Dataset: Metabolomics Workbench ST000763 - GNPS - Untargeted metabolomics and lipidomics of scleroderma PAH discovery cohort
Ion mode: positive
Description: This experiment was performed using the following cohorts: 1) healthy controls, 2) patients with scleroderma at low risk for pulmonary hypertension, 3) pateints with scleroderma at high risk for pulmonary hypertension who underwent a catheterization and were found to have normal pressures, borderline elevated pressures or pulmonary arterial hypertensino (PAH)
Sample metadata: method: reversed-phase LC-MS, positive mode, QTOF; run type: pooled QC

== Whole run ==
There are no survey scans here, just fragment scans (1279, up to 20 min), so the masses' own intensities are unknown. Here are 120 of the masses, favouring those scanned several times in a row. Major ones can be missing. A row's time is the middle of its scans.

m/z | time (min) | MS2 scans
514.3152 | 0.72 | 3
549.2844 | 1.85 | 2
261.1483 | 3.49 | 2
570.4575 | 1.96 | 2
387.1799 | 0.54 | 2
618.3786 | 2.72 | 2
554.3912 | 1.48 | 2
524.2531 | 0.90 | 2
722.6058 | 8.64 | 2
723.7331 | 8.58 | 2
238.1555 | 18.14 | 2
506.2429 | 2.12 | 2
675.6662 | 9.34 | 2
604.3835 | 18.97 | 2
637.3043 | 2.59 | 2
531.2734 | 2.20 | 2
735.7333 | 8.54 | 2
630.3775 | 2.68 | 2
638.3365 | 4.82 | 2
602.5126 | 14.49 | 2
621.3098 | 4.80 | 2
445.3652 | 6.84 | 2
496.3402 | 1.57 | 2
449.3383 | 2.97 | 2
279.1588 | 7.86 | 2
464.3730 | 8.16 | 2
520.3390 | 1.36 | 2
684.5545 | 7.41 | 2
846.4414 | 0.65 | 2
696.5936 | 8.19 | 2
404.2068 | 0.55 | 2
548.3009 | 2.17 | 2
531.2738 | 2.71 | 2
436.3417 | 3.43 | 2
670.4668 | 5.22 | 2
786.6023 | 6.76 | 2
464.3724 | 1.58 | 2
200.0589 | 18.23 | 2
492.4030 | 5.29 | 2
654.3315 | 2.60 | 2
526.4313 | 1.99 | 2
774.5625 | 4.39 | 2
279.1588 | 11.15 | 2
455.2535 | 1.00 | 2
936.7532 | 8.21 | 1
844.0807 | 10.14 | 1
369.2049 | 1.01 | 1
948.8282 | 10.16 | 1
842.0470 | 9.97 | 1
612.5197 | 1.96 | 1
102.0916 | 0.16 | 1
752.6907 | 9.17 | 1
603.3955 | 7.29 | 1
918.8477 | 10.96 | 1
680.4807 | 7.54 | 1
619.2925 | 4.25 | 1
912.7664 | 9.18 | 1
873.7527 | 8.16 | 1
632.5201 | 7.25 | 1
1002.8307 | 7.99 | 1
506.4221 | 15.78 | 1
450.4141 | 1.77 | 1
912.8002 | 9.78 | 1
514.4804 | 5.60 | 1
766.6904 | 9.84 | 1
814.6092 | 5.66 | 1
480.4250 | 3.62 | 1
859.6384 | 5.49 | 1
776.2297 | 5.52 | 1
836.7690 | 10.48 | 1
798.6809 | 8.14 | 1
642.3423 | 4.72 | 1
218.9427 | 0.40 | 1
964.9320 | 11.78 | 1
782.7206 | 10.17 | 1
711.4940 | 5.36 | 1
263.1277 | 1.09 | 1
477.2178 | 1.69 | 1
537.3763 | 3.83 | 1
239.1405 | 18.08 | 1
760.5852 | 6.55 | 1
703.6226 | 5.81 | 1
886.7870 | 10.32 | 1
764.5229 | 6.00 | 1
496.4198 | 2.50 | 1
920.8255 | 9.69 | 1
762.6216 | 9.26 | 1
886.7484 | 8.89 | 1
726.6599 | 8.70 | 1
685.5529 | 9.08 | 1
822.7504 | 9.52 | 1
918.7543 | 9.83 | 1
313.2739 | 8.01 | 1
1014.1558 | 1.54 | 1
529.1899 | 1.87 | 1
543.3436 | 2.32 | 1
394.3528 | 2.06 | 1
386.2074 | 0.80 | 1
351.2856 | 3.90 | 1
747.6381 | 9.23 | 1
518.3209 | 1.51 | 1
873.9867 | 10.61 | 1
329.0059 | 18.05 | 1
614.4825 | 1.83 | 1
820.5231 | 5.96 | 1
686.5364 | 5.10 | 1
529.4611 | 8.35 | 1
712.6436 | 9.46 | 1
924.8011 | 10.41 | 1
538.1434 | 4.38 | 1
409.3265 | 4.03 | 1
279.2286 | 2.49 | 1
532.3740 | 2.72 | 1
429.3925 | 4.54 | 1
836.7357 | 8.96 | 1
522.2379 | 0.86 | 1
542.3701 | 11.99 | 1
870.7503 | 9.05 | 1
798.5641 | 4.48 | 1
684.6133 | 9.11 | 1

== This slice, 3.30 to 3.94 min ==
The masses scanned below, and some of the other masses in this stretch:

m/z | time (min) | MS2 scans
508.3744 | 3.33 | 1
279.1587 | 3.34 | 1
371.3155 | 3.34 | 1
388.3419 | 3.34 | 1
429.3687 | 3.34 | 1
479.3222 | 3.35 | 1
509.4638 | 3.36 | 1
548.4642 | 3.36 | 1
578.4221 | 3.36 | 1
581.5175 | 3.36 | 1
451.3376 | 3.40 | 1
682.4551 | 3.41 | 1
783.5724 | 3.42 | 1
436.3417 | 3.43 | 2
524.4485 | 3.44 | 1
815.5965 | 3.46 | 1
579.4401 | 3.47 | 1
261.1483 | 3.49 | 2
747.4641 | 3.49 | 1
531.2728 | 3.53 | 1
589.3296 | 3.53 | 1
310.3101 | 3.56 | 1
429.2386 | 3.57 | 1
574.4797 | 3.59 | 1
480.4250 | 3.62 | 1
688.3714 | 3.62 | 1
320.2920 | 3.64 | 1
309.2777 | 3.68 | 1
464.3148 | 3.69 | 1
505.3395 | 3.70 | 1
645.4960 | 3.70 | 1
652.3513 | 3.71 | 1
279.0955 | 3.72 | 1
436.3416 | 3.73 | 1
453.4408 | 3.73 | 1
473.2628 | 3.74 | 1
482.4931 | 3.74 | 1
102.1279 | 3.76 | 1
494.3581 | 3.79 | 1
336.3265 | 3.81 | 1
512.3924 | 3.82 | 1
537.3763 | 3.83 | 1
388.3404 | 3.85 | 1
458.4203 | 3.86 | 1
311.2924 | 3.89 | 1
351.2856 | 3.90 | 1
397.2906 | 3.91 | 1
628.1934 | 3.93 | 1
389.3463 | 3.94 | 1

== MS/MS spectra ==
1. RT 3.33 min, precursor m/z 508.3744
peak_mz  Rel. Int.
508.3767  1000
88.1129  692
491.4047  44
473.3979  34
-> By mass alone: 88.1129 C5H14N+. Formula candidates: C26H55NO6P+, score 0.39.

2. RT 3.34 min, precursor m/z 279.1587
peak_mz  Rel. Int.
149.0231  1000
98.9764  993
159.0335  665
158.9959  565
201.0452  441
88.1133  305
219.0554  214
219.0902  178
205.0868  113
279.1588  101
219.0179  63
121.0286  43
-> Best ion formula, uncertain: C16H23O4+. Possibly formed in the source. Much of the strong signal is not assigned to this ion.

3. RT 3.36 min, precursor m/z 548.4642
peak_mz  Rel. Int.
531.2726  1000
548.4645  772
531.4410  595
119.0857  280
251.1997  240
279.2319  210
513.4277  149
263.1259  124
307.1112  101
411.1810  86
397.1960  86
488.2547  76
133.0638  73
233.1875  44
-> Losses from the precursor: NH3 to 531.4410, H2O + NH3 to 513.4277. By mass alone: 119.0857 C9H11+.

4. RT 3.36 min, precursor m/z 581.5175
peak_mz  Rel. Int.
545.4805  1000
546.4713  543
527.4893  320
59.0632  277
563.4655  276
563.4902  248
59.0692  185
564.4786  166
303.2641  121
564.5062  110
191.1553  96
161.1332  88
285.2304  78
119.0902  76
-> Losses from the precursor: 3 H2O to 527.4893. By mass alone: 161.1332 C12H17+.

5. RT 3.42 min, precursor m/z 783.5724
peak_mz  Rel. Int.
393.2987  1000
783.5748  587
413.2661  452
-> Ion C46H80NaO8+, likely [M+Na]+ of C46H80O8; structure open.
Peak assignments: 393.2987 C22H42NaO4+ | 413.2661 C24H38NaO4+ | 783.5748 C46H80NaO8+ precursor

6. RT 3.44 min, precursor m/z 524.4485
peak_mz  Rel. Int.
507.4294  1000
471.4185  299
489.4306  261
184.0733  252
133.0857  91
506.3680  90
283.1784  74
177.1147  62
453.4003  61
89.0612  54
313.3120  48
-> Tentatively CCCCCCCCCCCCCCCCOCCOCCOCCOCCOCCOCCO or a related isomer (C28H58O7, [M+NH4]+).
Peak assignments: 507.4294 C28H59O7+

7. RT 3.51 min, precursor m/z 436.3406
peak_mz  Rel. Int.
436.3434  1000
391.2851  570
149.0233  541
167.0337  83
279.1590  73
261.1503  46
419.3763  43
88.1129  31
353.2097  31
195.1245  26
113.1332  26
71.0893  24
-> Ion C26H46NO4+, likely [M+NH4]+ of C26H42O4; structure open. Likely class: Benzene and substituted derivatives. This scan alone may not settle the call.
Peak assignments: 113.1332 C8H17+ | 149.0233 C8H5O3+ | 167.0337 C8H7O4+ | 279.1590 C16H23O4+ | 391.2851 C24H39O4+ | 436.3434 C26H46NO4+ precursor

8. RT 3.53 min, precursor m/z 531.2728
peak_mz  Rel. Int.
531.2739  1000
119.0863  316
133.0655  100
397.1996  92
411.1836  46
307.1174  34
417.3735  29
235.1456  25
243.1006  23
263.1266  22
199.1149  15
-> Best ion formula, uncertain: C33H39O6+. Another ion of the same compound would help confirm this.
Peak assignments: 119.0863 C9H11+ | 133.0655 C9H9O+ | 307.1174 C16H19O6+ | 411.1836 C24H27O6+ | 531.2739 C33H39O6+ precursor

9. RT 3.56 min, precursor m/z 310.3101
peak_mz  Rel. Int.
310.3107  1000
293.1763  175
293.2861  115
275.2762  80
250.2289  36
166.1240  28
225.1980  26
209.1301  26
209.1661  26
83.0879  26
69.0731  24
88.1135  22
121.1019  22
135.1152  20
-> Best ion formula, uncertain: C20H40NO+.

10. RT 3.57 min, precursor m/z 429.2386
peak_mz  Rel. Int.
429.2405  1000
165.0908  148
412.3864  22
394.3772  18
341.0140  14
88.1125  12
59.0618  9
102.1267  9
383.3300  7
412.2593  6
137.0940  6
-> By mass alone: 88.1125 C5H14N+. Formula candidates: C24H33N2O5+, score 0.11.

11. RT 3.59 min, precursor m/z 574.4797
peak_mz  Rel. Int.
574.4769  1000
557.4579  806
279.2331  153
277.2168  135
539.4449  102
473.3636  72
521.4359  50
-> Losses from the precursor: H2O + NH3 to 539.4449. Formula candidates: C36H64NO4+, score 0.34.

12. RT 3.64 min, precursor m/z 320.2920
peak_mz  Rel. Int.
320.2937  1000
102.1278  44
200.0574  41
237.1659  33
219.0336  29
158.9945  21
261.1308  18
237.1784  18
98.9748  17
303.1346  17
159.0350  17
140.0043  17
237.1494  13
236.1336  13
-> By mass alone: 102.1278 C6H16N+.

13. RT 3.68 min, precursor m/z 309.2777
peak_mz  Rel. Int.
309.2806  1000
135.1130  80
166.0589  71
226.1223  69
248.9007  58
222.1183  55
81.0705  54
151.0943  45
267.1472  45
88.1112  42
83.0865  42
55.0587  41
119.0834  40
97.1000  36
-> By mass alone: 83.0865 C6H11+, 81.0705 C6H9+.

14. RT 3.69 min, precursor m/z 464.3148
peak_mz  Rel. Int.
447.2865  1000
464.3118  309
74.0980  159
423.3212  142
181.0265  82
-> Formula candidates: C23H47NO6P+, score 0.58. Assuming C23H47NO6P+: assigned ions: 447.2865 C23H44O6P+, 181.0265 C5H10O5P+.

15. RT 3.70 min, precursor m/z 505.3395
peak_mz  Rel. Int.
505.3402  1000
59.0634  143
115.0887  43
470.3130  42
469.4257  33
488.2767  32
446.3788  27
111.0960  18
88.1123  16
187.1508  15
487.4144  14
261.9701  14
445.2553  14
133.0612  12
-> By mass alone: 88.1123 C5H14N+.

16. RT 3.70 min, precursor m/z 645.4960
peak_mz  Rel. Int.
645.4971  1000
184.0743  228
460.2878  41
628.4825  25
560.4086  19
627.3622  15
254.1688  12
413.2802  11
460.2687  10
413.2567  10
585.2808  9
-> SM 30:2;O2, C35H69N2O6P, [M+H]+; sphingomyelin by its class-specific fragments.
Peak assignments: 184.0743 C5H15NO4P+ | 413.2802 C18H42N2O6P+ | 560.4086 C30H59NO6P+ | 645.4971 C35H70N2O6P+ precursor

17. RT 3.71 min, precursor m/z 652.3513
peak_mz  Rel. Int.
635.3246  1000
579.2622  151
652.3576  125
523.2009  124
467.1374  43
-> Best ion formula, uncertain: C34H56NO7P2+.
Peak assignments: 467.1374 C22H29O7P2+ | 523.2009 C26H37O7P2+ | 579.2622 C30H45O7P2+ | 635.3246 C34H53O7P2+ | 652.3576 C34H56NO7P2+ precursor

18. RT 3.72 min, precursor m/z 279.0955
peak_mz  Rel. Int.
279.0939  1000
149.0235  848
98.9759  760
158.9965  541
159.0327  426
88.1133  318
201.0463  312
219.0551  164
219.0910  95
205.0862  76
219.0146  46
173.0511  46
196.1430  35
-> Composition C18H16OP+; not identified further. Much of the strong signal is not assigned to this ion.

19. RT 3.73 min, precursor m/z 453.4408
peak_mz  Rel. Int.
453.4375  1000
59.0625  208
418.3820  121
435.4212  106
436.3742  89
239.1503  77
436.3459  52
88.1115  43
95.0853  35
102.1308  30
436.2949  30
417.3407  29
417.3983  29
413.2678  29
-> By mass alone: 95.0853 C7H11+, 88.1115 C5H14N+.

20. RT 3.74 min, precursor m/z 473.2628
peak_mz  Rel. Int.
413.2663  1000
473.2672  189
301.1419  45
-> Formula candidates: C26H37N2O6+, score 0.11.

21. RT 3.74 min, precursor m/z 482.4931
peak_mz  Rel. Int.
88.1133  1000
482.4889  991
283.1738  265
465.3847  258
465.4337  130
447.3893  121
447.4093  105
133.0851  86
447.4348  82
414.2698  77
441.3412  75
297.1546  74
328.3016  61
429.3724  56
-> By mass alone: 88.1133 C5H14N+. Formula candidates: C31H64NO2+, score 0.10.

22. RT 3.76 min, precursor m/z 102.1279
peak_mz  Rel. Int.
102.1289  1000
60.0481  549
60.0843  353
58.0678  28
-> Best ion formula, uncertain: C6H16N+.

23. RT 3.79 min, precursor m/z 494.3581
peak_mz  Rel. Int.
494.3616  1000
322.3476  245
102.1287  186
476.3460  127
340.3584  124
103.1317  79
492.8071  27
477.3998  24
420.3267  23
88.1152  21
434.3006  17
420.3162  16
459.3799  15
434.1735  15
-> Tentatively the lipid LPE O-20:1 (C25H52NO6P, [M+H]+). This scan alone may not settle the call.
Peak assignments: 102.1287 C6H16N+ | 322.3476 C22H44N+ | 340.3584 C22H46NO+ | 420.3267 C22H47NO4P+ | 494.3616 C25H53NO6P+ precursor

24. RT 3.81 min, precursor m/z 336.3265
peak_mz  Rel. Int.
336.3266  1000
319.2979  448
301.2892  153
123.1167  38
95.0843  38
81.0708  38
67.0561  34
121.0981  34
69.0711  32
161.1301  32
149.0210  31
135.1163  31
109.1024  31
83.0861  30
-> Composition C22H42NO+; not identified further. This scan alone may not settle the call.

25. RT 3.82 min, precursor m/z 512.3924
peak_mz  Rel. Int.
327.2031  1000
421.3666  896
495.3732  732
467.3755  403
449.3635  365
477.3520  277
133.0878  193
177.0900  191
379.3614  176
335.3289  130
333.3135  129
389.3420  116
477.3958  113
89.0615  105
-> Best ion formula, uncertain: C29H54NO6+. This scan alone may not settle the call.
Peak assignments: 327.2031 C17H29NO5+• | 389.3420 C26H45O2+ | 421.3666 C27H49O3+ | 449.3635 C28H49O4+ | 467.3755 C28H51O5+

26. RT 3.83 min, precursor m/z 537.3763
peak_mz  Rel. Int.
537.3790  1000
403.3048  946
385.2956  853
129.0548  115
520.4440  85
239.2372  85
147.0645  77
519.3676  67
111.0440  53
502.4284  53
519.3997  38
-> No annotation.

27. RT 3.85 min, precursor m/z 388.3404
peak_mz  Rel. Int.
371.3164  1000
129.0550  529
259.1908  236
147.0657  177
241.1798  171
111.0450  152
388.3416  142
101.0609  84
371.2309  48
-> [M+NH4]+ of C22H42O4, probably Di(2-ethylhexyl) adipate, CCCCC(CC)COC(=O)CCCCC(=O)OCC(CC)CCCC. Likely class: Fatty Acyls.
Candidates for C22H42O4 [M+NH4]+, with the chance of each: Di(2-ethylhexyl) adipate, CCCCC(CC)COC(=O)CCCCC(=O)OCC(CC)CCCC 85% | Dioctyl adipate, CCCCCCCCOC(=O)CCCCC(=O)OCCCCCCCC 7% | not listed 8%
Peak assignments: 101.0609 C5H9O2+ | 111.0450 C6H7O2+ | 129.0550 C6H9O3+ | 147.0657 C6H11O4+ | 259.1908 C14H27O4+ (piece *OC(=O)CCCCC(=O)OCC(CC)CCCC) | 371.3164 C22H43O4+ | 388.3416 C22H46NO4+ precursor

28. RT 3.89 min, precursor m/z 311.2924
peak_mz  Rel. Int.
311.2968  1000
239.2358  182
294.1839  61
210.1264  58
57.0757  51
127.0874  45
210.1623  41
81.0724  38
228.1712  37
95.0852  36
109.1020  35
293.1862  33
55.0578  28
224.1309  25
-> By mass alone: 109.1020 C8H13+, 95.0852 C7H11+.

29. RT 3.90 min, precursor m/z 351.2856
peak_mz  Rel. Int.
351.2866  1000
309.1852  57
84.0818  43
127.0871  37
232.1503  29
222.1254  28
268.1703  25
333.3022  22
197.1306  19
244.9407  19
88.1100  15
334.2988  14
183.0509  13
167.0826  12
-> By mass alone: 84.0818 C5H10N+. Commonly read as 84.0818 (lysine or pipecolate immonium), though other structures fit.

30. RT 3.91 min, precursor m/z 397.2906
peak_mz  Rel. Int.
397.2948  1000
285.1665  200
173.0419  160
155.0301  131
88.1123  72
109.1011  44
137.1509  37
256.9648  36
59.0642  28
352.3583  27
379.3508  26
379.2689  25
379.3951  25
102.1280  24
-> By mass alone: 109.1011 C8H13+, 102.1280 C6H16N+, 88.1123 C5H14N+.

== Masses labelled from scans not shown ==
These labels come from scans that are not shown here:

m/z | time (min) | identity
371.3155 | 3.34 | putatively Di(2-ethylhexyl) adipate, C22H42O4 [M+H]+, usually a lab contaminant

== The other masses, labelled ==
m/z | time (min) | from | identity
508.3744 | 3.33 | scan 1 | unknown
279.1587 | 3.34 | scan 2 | tentatively C16H23O4+ (the spectrum may be mixed)
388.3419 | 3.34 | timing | probably [M+NH4]+ of the molecule that gives 371.3155 (putatively Di(2-ethylhexyl) adipate), usually a lab contaminant
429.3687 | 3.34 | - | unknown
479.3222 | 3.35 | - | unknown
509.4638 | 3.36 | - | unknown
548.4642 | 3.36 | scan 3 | unknown
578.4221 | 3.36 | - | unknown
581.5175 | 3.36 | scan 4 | unknown
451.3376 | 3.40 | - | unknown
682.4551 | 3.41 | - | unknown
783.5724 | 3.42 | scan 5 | probably C46H80O8 [M+Na]+
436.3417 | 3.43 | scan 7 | probably C26H42O4 [M+NH4]+
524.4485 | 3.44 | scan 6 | tentatively CCCCCCCCCCCCCCCCOCCOCCOCCOCCOCCOCCO or an isomer, C28H58O7 [M+NH4]+, usually a lab contaminant
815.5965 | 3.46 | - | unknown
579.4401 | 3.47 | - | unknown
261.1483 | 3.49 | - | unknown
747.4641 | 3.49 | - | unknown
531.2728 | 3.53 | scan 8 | tentatively C33H39O6+
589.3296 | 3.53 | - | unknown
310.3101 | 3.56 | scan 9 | tentatively C20H40NO+
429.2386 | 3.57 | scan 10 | unknown
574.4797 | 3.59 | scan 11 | unknown
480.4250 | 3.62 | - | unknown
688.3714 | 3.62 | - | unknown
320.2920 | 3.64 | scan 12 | unknown
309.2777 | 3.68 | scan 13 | unknown
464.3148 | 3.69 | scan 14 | unknown
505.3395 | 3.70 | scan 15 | unknown
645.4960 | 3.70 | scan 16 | SM 30:2;O2, C35H69N2O6P [M+H]+
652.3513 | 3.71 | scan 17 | tentatively C34H56NO7P2+
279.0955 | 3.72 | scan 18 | probably C18H16OP+ (the spectrum may be mixed)
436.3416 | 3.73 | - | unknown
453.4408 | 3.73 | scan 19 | unknown
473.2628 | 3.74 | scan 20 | unknown
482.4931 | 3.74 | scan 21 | unknown
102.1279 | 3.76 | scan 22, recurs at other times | tentatively C6H16N+ (perhaps background, or a peak's tail)
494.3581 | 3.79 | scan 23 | tentatively LPE O-20:1, C25H52NO6P [M+H]+
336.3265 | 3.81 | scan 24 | probably C22H42NO+
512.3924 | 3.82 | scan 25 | tentatively C29H54NO6+
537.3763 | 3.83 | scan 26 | unknown
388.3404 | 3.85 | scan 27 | likely Di(2-ethylhexyl) adipate, C22H42O4 [M+NH4]+, usually a lab contaminant
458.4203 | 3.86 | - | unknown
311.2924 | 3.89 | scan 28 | unknown
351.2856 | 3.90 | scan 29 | unknown
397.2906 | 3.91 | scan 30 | unknown
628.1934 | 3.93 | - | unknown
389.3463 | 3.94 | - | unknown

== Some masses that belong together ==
- At 3.34 min, 2 masses probably come from one molecule, putatively Di(2-ethylhexyl) adipate (C22H42O4), usually a lab contaminant: 371.3155 [M+H]+ and 388.3419 [M+NH4]+.